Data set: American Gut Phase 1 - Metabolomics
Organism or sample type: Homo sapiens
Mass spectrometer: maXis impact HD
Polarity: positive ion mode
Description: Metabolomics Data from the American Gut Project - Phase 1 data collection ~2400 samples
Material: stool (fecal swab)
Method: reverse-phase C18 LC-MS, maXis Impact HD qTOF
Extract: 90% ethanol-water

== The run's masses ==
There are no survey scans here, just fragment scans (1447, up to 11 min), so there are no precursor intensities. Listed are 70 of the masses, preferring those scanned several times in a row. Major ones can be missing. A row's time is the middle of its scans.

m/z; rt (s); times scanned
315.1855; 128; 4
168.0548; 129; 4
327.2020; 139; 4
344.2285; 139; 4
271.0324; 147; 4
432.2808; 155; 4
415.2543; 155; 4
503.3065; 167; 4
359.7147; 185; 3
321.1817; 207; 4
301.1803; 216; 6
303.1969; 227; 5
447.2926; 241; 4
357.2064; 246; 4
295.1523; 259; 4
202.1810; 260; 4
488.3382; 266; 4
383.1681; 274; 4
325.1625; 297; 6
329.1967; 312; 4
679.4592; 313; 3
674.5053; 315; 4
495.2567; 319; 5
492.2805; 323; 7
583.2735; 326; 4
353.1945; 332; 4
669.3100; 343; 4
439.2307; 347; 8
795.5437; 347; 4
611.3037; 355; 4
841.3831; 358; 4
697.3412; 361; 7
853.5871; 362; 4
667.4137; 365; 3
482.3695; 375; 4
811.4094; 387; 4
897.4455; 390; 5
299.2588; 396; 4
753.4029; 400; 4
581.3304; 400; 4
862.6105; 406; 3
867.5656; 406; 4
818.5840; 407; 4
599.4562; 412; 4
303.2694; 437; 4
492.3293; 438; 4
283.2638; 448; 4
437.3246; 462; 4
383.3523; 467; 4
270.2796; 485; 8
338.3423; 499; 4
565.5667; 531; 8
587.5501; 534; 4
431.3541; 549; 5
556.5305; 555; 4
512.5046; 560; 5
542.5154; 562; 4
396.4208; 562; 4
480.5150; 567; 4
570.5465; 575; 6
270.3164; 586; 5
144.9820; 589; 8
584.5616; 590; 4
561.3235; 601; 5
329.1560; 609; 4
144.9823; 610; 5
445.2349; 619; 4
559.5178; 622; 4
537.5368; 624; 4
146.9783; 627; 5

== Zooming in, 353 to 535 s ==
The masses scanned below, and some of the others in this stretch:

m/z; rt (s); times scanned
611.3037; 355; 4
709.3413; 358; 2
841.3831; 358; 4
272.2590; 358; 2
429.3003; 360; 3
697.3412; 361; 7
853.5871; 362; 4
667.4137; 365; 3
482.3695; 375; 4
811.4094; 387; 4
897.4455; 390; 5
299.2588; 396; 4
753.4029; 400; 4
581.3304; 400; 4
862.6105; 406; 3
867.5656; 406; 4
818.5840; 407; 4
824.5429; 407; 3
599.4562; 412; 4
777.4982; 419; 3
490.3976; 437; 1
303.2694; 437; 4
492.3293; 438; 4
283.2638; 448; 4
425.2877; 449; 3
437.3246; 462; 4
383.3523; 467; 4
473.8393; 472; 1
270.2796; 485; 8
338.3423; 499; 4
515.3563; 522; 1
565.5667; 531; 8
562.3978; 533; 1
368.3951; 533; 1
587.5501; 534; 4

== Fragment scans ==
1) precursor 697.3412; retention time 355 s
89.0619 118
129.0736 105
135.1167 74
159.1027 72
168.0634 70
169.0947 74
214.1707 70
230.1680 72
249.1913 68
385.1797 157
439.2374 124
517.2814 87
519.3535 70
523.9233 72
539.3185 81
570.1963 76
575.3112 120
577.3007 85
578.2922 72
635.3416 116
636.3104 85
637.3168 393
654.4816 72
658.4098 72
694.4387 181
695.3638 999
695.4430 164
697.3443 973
Ion formula probably C33H54NaO14+. A better scan would help confirm this.

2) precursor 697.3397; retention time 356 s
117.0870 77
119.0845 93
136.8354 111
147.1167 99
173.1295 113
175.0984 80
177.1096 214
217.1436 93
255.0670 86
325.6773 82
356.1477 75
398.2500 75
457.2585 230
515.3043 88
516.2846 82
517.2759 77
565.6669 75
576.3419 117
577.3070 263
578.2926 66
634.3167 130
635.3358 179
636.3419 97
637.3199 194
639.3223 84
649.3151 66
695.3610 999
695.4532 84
Ion formula probably C33H54NaO14+. A better scan would help confirm this.

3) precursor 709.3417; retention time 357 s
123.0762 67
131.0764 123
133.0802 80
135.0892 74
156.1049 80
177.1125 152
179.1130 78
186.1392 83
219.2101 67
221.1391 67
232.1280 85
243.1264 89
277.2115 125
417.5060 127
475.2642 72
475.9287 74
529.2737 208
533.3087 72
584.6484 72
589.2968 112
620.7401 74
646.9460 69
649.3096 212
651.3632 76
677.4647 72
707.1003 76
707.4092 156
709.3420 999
Ion formula probably C34H54NaO14+. A better scan would help confirm this.

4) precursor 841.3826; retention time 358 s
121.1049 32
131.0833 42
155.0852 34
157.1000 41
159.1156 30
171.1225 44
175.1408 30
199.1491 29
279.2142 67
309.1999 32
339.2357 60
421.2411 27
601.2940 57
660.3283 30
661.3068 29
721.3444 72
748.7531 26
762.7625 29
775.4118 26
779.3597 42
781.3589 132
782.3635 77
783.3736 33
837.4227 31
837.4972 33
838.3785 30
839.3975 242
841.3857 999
Ion formula probably C39H62NaO18+. Another ion of the same compound would help confirm this. Estimated probability 0.75.
Peak assignments: 155.0852 C12H11+ | 157.1000 C12H13+ | 159.1156 C12H15+ | 339.2357 C16H35O7+ | 601.2940 C31H46NaO10+ | 721.3444 C37H53O14+ | 781.3589 C37H58NaO16+ (loss of C2H4O2) | 782.3635 C37H59NaO16+• | 841.3857 precursor

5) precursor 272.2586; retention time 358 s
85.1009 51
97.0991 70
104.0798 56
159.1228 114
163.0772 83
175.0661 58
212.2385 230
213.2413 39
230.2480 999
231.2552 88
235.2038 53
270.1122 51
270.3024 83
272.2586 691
Ion formula C16H34NO2+; adduct and structure open. A better scan would help confirm this. Estimated probability 0.97.
Peak assignments: 85.1009 C6H13+ | 230.2480 C14H32NO+ (loss of C2H2O) | 272.2586 precursor

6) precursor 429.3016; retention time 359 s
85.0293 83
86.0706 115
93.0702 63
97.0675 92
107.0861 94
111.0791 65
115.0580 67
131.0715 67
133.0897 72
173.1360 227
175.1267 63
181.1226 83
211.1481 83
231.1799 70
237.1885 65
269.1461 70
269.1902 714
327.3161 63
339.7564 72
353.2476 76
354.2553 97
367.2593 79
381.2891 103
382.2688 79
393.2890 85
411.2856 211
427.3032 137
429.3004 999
Ion formula probably C27H41O4+. A better scan would help confirm this.

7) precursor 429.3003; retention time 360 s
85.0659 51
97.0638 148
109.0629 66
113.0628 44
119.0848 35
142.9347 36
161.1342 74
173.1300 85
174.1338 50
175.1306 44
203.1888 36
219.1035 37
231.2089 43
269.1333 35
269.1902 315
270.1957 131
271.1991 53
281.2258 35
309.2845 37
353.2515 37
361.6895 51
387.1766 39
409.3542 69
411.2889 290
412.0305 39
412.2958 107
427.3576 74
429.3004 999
Ion formula C27H41O4+; adduct and structure open.

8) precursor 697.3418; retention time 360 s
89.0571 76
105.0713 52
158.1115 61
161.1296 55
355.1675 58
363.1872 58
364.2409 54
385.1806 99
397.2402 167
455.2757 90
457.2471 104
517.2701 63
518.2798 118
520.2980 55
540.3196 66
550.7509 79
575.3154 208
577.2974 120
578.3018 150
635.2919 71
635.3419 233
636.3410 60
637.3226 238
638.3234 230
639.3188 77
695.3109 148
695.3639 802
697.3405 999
Ion formula probably C33H54NaO14+. A better scan would help confirm this. Estimated probability 0.76.
Peak assignments: 385.1806 C17H30NaO8+ | 397.2402 C18H37O9+ | 455.2757 C26H40NaO5+ | 575.3154 C30H48NaO9+ | 578.3018 C29H47NaO10+• | 635.3419 C32H52NaO11+ (loss of CH2O3) | 637.3226 C33H49O12+ | 638.3234 C31H51NaO12+• | 697.3405 precursor

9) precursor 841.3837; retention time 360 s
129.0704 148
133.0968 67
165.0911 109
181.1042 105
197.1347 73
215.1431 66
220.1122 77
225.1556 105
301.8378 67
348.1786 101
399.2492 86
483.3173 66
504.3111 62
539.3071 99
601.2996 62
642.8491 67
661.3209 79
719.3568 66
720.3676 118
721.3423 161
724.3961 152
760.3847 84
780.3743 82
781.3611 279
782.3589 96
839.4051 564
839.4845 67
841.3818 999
Ion formula probably C39H62NaO18+. Another ion of the same compound would help confirm this.

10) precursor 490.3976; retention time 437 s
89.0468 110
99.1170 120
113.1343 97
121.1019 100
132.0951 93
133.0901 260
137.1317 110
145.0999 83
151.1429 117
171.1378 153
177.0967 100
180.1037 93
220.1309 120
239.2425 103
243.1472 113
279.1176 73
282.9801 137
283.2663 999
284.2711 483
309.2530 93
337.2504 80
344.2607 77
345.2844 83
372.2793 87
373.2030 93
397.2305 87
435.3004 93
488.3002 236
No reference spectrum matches. No formula scored well. By mass alone: 137.1317 C10H17+, 121.1019 C9H13+, 99.1170 C7H15+.

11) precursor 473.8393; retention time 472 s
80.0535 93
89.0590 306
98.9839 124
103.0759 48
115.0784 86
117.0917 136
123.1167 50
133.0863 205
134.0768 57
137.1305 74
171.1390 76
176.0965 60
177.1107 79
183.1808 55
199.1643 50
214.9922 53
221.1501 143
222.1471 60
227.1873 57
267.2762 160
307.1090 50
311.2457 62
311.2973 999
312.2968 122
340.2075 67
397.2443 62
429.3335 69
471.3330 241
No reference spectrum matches. No formula scored well. By mass alone: 133.0863 C6H13O3+, 123.1167 C9H15+, 117.0917 C6H13O2+, 89.0590 C4H9O2+. Often a marker: 133.0863 (polyethylene glycol unit), 89.0590 (polyethylene glycol unit); isomers are possible.

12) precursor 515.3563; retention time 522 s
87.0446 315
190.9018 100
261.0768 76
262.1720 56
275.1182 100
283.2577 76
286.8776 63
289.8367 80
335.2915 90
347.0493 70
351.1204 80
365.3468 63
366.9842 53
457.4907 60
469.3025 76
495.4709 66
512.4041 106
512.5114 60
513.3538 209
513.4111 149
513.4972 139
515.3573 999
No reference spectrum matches. No formula scored well. Mass differences fit C6H12O6 to 335.2915. By mass alone: 87.0446 C4H7O2+.

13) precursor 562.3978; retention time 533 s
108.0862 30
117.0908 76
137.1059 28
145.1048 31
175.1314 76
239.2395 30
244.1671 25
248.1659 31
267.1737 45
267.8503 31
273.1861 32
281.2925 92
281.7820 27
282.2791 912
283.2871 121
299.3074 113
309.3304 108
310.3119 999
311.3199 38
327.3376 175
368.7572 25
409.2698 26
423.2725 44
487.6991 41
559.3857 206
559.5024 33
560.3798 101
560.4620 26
Ion formula probably C33H57NO4P+.

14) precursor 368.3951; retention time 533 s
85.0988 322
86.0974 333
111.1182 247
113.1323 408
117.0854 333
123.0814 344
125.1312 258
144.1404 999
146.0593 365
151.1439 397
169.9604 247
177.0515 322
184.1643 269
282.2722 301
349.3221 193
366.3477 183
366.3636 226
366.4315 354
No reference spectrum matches. No formula scored well. By mass alone: 125.1312 C9H17+, 113.1323 C8H17+.

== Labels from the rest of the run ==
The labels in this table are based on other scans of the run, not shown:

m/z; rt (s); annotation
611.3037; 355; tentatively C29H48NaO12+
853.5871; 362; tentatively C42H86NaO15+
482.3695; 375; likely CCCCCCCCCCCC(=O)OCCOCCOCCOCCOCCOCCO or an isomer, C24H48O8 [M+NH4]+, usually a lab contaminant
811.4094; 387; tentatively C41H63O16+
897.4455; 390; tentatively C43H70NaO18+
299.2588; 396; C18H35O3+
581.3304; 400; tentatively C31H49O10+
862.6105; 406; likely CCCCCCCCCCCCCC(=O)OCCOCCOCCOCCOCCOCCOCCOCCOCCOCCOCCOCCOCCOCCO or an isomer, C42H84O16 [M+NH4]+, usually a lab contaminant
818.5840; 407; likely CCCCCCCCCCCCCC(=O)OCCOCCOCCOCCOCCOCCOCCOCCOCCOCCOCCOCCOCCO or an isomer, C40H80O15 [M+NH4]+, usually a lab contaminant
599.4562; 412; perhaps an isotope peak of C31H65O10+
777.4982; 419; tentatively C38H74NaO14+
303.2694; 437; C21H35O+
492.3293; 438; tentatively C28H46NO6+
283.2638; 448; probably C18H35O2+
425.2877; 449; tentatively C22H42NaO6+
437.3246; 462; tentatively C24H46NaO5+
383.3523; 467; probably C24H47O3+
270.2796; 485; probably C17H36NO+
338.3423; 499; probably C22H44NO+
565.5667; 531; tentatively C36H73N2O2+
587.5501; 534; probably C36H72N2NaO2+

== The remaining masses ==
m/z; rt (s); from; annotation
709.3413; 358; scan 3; tentatively C34H54NaO14+
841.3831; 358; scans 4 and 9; tentatively C39H62NaO18+
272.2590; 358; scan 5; probably C16H34NO2+
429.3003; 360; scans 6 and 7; tentatively C27H41O4+
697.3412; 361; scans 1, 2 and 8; tentatively C33H54NaO14+
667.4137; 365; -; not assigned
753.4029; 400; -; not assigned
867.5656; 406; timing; probably [M+Na]+ of the molecule that gives 862.6105 (C42H84O16), usually a lab contaminant
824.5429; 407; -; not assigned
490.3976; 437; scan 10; not assigned
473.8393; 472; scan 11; not assigned
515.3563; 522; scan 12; not assigned
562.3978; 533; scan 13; tentatively C33H57NO4P+
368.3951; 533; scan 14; not assigned

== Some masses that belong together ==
- At 406 s, 2 masses probably come from one molecule, likely CCCCCCCCCCCCCC(=O)OCCOCCOCCOCCOCCOCCOCCOCCOCCOCCOCCOCCOCCOCCO or an isomer (C42H84O16), usually a lab contaminant: 862.6105 [M+NH4]+ and 867.5656 [M+Na]+.